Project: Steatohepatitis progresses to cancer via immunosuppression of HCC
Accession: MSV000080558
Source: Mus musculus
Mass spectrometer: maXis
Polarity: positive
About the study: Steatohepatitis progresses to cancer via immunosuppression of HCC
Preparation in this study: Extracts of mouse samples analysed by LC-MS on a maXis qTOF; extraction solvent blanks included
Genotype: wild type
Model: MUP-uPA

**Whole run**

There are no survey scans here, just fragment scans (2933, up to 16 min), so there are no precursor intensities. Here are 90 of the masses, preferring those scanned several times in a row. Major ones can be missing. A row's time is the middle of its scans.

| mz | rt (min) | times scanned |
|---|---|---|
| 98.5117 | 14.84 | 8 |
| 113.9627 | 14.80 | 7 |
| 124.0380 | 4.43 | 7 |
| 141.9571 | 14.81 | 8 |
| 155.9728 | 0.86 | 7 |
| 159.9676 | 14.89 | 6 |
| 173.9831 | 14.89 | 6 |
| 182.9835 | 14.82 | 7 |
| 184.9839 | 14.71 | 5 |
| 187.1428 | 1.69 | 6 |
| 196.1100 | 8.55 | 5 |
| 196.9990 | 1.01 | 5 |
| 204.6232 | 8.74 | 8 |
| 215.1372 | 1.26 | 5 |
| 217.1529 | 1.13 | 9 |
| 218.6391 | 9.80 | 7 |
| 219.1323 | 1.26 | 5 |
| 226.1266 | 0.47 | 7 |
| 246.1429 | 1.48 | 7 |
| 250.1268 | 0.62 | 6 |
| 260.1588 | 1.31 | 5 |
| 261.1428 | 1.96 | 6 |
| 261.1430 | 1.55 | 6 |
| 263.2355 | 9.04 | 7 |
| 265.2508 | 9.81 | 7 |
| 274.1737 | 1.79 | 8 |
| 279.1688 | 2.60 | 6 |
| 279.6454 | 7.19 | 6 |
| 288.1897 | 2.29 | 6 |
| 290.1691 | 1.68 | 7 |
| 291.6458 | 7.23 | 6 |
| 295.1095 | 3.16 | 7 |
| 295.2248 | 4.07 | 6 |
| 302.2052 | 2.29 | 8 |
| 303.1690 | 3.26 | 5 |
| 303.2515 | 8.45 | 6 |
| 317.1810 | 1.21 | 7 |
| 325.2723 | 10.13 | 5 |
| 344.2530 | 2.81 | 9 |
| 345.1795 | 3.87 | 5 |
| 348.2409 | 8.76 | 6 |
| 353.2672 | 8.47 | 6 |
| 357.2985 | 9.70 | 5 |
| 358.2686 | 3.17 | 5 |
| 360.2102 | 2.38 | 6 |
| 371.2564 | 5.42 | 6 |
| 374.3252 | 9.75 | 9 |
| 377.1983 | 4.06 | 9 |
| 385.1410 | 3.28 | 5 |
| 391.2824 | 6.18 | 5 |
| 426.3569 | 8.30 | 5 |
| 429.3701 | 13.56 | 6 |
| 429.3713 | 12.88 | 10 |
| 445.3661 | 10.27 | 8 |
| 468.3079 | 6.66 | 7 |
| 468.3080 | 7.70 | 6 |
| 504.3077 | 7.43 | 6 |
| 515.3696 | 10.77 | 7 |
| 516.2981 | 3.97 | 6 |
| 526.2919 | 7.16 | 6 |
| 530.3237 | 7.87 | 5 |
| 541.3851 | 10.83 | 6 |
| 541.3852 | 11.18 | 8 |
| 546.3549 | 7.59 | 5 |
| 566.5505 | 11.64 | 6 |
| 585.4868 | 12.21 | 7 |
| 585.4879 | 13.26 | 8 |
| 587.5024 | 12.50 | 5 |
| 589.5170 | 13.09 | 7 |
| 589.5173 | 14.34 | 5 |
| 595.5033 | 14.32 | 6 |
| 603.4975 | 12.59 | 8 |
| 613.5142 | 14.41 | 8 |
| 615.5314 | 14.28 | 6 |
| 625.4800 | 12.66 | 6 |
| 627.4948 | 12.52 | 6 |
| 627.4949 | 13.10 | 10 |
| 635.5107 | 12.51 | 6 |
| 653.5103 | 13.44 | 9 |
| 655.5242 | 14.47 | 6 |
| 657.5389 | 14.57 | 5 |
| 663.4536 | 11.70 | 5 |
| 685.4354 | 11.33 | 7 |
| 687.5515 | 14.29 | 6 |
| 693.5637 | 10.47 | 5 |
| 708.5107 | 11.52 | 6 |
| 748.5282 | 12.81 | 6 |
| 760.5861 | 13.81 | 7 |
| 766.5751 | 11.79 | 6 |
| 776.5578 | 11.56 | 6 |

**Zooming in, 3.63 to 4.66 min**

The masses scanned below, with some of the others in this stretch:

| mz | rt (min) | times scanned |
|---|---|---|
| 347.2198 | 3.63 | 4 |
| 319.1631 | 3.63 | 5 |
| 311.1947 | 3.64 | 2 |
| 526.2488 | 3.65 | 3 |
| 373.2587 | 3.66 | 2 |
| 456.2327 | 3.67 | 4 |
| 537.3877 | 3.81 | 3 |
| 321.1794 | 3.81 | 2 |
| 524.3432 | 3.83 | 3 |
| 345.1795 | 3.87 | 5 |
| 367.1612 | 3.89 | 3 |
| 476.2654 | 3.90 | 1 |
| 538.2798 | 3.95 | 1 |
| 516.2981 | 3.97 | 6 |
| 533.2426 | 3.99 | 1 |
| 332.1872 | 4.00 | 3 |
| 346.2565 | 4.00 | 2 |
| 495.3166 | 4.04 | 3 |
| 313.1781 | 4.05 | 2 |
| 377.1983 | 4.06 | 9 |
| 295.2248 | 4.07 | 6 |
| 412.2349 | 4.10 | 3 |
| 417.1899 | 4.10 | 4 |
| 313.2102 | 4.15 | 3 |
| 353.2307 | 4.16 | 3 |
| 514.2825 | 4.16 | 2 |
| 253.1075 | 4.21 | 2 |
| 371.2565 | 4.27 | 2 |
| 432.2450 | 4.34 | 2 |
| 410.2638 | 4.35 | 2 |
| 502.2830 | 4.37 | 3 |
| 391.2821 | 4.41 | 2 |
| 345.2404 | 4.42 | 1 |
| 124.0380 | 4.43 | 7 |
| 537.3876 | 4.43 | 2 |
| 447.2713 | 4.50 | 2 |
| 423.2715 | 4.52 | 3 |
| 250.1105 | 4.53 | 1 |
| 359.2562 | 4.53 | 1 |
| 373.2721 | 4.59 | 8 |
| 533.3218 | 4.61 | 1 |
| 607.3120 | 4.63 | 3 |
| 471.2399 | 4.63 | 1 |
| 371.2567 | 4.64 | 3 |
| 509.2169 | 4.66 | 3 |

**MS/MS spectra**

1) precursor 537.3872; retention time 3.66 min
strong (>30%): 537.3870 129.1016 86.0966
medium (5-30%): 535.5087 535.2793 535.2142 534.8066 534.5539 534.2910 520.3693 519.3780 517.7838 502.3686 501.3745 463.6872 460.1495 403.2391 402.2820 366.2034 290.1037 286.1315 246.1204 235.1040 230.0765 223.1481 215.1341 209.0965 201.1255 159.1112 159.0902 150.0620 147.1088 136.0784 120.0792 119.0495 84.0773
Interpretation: Composition C30H53N2O6+; not identified further. This scan alone may not settle the call.
Assigned peaks:
  86.0966: C5H12N+
  119.0495: C8H7O+
  120.0792: C8H10N+
  129.1016: C6H13N2O+
  159.0902: C10H11N2+
  159.1112: C7H15N2O2+
  201.1255: C14H17O+
  209.0965: C15H13O+
  223.1481: C17H19+
  402.2820: C21H40NO6+
  519.3780: C30H51N2O5+ loss of H2O
  537.3870: C30H53N2O6+ precursor
Possible structures for C30H52N2O6 [M+H]+ (probability):
  CC(CCC(=O)NCCCCC(N)C(=O)O)C1CCC2C3C(O)C(O)C4CC(O)CCC4(C)C3CCC12C (in silico): 0.04
  Lys-CA, CC(CCC(=O)NC(CCCCN)C(=O)O)C1CCC2C3C(O)CC4CC(O)CCC4(C)C3CC(O)C12C: 0.04
  Lys-bMCA, CC(CCC(=O)NC(CCCCN)C(=O)O)C1CCC2C3C(O)C(O)C4CC(O)CCC4(C)C3CCC12C (in silico): 0.03
  none of these: 0.89

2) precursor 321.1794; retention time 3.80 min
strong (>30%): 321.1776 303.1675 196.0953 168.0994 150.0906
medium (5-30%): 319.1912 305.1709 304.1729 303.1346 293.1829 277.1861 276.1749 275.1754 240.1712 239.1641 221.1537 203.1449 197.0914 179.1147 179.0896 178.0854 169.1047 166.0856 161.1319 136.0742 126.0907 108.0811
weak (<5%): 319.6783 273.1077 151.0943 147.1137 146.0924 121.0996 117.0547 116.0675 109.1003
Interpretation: Best ion formula, uncertain: C17H25N2O4+. This scan alone may not settle the call.
Assigned peaks:
  108.0811: C7H10N+
  109.1003: C8H13+
  117.0547: C5H9O3+
  121.0996: C9H13+
  126.0907: C7H12NO+
  136.0742: C8H10NO+
  150.0906: C9H12NO+
  161.1319: C12H17+
  166.0856: C9H12NO2+
  168.0994: C9H14NO2+
  178.0854: C10H12NO2+
  196.0953: C10H14NO3+
  197.0914: C9H13N2O3+
  221.1537: C14H21O2+
  239.1641: C14H23O3+ loss of C3H2N2O
  275.1754: C16H23N2O2+ loss of CH2O2
  293.1829: C16H25N2O3+ loss of CO
  303.1675: C17H23N2O3+ loss of H2O
  321.1776: C17H25N2O4+ precursor

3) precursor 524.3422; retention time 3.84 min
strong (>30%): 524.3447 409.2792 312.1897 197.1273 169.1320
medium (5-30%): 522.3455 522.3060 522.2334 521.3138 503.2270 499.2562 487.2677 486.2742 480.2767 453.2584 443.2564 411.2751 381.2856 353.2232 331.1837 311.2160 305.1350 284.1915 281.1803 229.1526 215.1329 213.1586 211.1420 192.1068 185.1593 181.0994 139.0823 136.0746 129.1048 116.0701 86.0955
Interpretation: Best ion formula, uncertain: C26H46N5O6+.
Assigned peaks:
  86.0955: C5H12N+
  116.0701: C5H10NO2+
  136.0746: C8H10NO+
  169.1320: C9H17N2O+
  181.0994: C14H13+
  192.1068: C5H14N5O3+
  197.1273: C10H17N2O2+
  211.1420: C11H19N2O2+
  213.1586: C11H21N2O2+
  229.1526: C11H21N2O3+
  281.1803: C10H25N4O5+
  284.1915: C9H26N5O5+
  305.1350: C17H21O5+
  311.2160: C13H31N2O6+
  312.1897: C15H26N3O4+
  331.1837: C15H27N2O6+
  409.2792: C21H37N4O4+
  480.2767: C23H38N5O6+ loss of C3H8
  524.3447: C26H46N5O6+ precursor
Possible structures for C26H45N5O6 [M+H]+ (probability):
  CC(C)CC(NC(=O)C(N)C(C)C)C(=O)N1CCCC1C(=O)NC(C(=O)N1CCCC1C(=O)O)C(C)C: 0.22
  CC(C)CC(NC(=O)C(NC(=O)C1CCCN1C(=O)C(N)C(C)C)C(C)C)C(=O)N1CCCC1C(=O)O: 0.05
  none of these: 0.73

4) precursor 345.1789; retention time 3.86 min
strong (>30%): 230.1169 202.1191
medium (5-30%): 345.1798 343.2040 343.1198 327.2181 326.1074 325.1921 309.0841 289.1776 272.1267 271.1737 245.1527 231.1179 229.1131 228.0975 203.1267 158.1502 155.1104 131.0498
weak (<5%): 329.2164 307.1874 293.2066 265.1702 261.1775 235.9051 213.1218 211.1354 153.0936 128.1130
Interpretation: Best ion formula, uncertain: C19H25N2O4+. This scan alone may not settle the call.
Assigned peaks:
  203.1267: C10H19O4+
  213.1218: C10H17N2O3+
  230.1169: C14H16NO2+
  245.1527: C16H21O2+
  265.1702: C18H21N2+ loss of CH4O4
  272.1267: C16H18NO3+ loss of C3H7NO
  289.1776: C18H25O3+ loss of CN2O
  345.1798: C19H25N2O4+ precursor

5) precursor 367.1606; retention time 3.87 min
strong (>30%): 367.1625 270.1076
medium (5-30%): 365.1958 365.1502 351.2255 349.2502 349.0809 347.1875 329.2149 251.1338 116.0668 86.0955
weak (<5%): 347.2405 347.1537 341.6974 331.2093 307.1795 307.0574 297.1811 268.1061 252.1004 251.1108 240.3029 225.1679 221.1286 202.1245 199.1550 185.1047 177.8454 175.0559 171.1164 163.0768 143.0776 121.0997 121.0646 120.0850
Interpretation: Best ion formula, uncertain: C19H24N2NaO4+. This scan alone may not settle the call.

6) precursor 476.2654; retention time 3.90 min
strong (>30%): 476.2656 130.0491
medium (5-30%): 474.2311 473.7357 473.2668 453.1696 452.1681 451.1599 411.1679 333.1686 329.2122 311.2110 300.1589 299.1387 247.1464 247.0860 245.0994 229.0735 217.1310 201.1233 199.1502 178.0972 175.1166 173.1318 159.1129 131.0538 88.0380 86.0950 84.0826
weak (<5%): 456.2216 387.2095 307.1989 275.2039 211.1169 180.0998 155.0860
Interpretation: Low-mass fragments fit 173.1318 C13H17+, 130.0491 C5H8NO3+, 88.0380 C3H6NO2+, 86.0950 C5H12N+. No formula scored well. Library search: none.

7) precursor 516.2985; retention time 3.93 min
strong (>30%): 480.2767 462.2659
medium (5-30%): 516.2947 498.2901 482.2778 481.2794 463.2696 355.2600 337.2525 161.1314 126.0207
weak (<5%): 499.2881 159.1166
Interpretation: [M+H]+ of taurohyocholic acid (C26H45NO7S); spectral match. CC(CCC(=O)NCCS(=O)(=O)O)C1CCC2C3C(O)C(O)C4CC(O)CCC4(C)C3CCC12C.
Assigned peaks:
  126.0207: C2H8NO3S+
  355.2600: C24H35O2+
  462.2659: C26H40NO4S+ loss of 3 H2O
  480.2767: C26H42NO5S+ loss of 2 H2O
  516.2947: C26H46NO7S+ precursor

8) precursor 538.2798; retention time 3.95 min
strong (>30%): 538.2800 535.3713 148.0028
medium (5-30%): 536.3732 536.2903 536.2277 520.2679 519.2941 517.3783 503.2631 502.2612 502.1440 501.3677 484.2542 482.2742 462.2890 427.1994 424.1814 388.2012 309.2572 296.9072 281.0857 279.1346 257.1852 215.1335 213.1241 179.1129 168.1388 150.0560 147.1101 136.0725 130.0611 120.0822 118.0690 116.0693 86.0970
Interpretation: Appears at about the same time as scan 7, and the two masses fit one molecule, C26H45NO7S, as [M+H]+ there and [M+Na]+ here. The ion is then C26H45NNaO7S+.
Assigned peaks:
  86.0970: C5H12N+
  116.0693: C5H10NO2+
  118.0690: C5H12NS+
  120.0822: C5H14NS+
  130.0611: C7H9NNa+
  136.0725: C6H11NNaO+
  150.0560: C5H12NO2S+
  257.1852: C16H26NaO+
  462.2890: C23H44NO6S+ loss of C3HNaO
  520.2679: C26H43NNaO6S+ loss of H2O
  538.2800: C26H45NNaO7S+ precursor

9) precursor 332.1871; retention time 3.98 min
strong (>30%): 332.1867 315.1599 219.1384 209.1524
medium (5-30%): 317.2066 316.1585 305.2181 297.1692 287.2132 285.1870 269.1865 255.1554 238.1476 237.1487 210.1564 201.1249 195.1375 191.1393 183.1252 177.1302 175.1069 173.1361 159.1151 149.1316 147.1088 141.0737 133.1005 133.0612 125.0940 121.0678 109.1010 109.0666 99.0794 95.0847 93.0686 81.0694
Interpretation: Best ion formula, uncertain: C16H30NO4S+. This scan alone may not settle the call.
Assigned peaks:
  81.0694: C6H9+
  93.0686: C7H9+
  95.0847: C7H11+
  99.0794: C6H11O+
  109.1010: C8H13+
  121.0678: C5H13OS+
  125.0940: C8H13O+
  133.1005: C10H13+
  141.0737: C8H13S+
  149.1316: C11H17+
  159.1151: C12H15+
  173.1361: C10H21S+
  177.1302: C9H21OS+
  195.1375: C12H19O2+
  201.1249: C14H17O+
  209.1524: C13H21O2+
  238.1476: C10H24NO3S+ loss of C6H6O
  255.1554: C14H23O4+ loss of C2H7NS
  315.1599: C16H27O4S+ loss of NH3
  316.1585: C15H26NO4S+ loss of CH4
  332.1867: C16H30NO4S+ precursor

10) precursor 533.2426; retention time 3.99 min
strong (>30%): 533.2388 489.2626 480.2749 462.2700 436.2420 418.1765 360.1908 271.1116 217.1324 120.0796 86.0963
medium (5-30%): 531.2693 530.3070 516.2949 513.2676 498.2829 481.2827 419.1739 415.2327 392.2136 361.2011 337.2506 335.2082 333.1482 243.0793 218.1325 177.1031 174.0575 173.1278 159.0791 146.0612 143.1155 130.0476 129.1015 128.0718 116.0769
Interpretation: Low-mass fragments fit 86.0963 C5H12N+. Possible markers: 86.0963 (leucine or isoleucine immonium). No formula scored well. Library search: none.

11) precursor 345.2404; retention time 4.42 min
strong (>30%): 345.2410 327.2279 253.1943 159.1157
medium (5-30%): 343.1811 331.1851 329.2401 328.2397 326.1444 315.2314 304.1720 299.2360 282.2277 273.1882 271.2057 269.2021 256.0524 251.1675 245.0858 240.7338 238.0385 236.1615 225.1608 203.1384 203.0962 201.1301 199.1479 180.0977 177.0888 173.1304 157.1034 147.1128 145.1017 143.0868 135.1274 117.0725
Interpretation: Composition C22H33O3+; not identified further.
Assigned peaks:
  159.1157: C12H15+
  173.1304: C13H17+
  177.0888: C11H13O2+
  199.1479: C15H19+
  225.1608: C17H21+
  253.1943: C19H25+ loss of C3H8O3
  271.2057: C19H27O+ loss of C3H6O2
  299.2360: C21H31O+ loss of CH2O2
  315.2314: C21H31O2+ loss of CH2O
  327.2279: C22H31O2+ loss of H2O
  345.2410: C22H33O3+ precursor

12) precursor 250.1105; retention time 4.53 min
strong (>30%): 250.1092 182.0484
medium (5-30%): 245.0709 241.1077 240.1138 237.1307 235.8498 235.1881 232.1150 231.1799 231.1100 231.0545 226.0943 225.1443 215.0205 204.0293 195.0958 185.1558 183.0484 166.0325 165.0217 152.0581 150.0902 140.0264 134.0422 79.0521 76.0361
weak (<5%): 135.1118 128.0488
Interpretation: Best ion formula, uncertain: C11H16N5S+. This scan alone may not settle the call.

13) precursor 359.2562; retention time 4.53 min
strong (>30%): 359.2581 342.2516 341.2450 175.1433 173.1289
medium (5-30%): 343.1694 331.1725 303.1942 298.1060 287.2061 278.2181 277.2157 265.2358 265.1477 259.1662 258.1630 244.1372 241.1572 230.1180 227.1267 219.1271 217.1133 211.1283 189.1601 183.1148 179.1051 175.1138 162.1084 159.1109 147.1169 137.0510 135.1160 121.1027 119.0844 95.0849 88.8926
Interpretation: Best ion formula, uncertain: C23H35O3+.

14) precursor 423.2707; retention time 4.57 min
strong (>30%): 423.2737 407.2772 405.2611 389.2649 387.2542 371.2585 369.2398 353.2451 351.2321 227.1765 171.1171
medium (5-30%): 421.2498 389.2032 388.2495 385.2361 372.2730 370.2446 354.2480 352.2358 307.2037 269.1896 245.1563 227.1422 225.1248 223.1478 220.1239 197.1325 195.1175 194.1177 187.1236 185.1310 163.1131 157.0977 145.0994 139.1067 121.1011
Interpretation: Best ion formula, uncertain: C24H39O6+. This scan alone may not settle the call.

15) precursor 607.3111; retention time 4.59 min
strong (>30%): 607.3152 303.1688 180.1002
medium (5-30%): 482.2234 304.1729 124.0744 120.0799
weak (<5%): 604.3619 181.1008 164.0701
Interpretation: C33H43N4O7+; most likely C33H42N4O7 as [M+H]+. No structure assigned.
Assigned peaks:
  120.0799: C8H10N+
  124.0744: C7H10NO+
  164.0701: C9H10NO2+
  180.1002: C10H14NO2+
  303.1688: C17H23N2O3+
  482.2234: C26H32N3O6+
  607.3152: C33H43N4O7+ precursor

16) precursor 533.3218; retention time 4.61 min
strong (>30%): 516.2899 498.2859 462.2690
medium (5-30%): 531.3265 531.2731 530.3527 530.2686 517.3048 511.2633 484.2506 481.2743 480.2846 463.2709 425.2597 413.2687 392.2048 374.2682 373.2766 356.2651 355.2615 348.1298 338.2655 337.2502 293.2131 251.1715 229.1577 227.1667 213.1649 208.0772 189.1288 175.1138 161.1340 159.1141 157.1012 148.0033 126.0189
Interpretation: Best ion formula, uncertain: C26H49N2O7S+.
Assigned peaks:
  126.0189: C5H4NO3+
  157.1012: C12H13+
  159.1141: C12H15+
  161.1340: C9H21S+
  175.1138: C9H19OS+
  189.1288: C10H21OS+
  208.0772: C11H14NOS+
  213.1649: C13H25S+
  229.1577: C16H21O+
  293.2131: C15H33O3S+
  338.2655: C20H36NO3+
  373.2766: C21H41O3S+
  392.2048: C18H34NO6S+
  425.2597: C22H37N2O6+
  481.2743: C25H41N2O5S+
  498.2859: C26H44NO6S+ loss of H2O + NH3
Possible structures for C26H45NO7S [M+NH4]+ (probability):
  CC(CCC(=O)NCCS(=O)(=O)O)C1CCC2C3(O)CCC4CC(O)CCC4(C)C3CC(O)C12C: 0.20
  CC(CCC(=O)NCCS(=O)(=O)O)C1CCC2C3CC(O)C4CC(O)CCC4(C)C3CC(O)C12C: 0.07
  Taurocholic acid, CC(CCC(=O)NCCS(=O)(=O)O)C1CCC2C3C(O)CC4CC(O)CCC4(C)C3CC(O)C12C: 0.05
  none of these: 0.68

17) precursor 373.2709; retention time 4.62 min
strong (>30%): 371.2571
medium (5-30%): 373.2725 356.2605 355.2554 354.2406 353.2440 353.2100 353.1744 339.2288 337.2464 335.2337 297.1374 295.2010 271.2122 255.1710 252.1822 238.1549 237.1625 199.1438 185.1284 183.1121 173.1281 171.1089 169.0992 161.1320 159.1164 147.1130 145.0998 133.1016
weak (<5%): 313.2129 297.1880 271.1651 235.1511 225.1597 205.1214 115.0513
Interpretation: Best ion formula, uncertain: C24H37O3+.

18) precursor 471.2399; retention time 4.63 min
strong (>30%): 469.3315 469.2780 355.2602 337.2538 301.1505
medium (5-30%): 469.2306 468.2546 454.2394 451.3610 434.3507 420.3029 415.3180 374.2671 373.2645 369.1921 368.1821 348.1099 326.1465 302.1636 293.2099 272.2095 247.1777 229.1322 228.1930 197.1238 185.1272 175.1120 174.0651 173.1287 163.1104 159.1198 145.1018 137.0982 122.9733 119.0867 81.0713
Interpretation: Best ion formula, uncertain: C24H39O7S+. This scan alone may not settle the call. Much of the strong signal is not assigned to this ion.

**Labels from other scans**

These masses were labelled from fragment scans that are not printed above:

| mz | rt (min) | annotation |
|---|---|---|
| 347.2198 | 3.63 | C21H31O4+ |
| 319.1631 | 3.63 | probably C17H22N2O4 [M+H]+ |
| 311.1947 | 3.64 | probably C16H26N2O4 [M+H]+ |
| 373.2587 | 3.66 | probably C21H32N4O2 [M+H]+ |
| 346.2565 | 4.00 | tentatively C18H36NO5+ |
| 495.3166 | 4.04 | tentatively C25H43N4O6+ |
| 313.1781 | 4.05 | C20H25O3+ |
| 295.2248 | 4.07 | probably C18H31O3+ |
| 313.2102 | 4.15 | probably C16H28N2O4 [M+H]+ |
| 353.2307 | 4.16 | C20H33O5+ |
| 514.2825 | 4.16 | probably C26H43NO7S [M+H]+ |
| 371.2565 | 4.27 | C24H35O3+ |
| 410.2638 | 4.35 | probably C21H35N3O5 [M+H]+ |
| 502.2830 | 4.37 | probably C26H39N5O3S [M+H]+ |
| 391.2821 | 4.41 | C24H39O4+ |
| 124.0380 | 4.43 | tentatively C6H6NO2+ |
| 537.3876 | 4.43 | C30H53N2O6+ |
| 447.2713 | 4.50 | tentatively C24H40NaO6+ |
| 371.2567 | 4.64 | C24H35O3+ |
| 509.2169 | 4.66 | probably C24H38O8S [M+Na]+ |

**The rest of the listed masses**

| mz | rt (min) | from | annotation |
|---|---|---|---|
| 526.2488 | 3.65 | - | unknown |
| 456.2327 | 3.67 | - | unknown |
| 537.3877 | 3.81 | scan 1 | probably C30H53N2O6+ |
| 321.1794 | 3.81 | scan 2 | tentatively C17H25N2O4+ |
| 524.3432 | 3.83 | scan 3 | tentatively C26H46N5O6+ |
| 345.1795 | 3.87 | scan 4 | tentatively C19H25N2O4+ |
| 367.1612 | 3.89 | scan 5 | tentatively C19H24N2NaO4+ |
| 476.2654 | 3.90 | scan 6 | unknown |
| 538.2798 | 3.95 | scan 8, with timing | probably [M+Na]+ of the molecule that gives 516.2981 (putatively taurohyocholic acid) |
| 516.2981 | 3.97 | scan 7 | putatively taurohyocholic acid, C26H45NO7S [M+H]+ |
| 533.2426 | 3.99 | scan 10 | unknown |
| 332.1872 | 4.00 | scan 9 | tentatively C16H30NO4S+ |
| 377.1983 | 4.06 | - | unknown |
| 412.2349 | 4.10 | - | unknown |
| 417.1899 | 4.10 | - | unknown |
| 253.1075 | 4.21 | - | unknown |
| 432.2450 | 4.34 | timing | probably [M+Na]+ of the molecule that gives 410.2638 (C21H35N3O5) |
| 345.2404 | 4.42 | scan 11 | C22H33O3+ |
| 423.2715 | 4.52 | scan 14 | tentatively C24H39O6+ |
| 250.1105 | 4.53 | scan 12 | tentatively C11H16N5S+ |
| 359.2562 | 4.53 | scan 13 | tentatively C23H35O3+ |
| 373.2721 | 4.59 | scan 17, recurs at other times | tentatively C24H37O3+ (perhaps background, or a peak's tail) |
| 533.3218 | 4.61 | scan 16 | tentatively C26H49N2O7S+ |
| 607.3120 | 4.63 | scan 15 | probably C33H42N4O7 [M+H]+ |
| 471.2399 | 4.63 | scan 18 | tentatively C24H39O7S+ (the spectrum may be mixed) |

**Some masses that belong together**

- At 3.97 min, 2 masses probably come from one molecule, putatively taurohyocholic acid (C26H45NO7S): 516.2981 [M+H]+ and 538.2798 [M+Na]+.
- At 4.35 min, 2 masses probably come from one molecule, C21H35N3O5: 410.2638 [M+H]+ and 432.2450 [M+Na]+.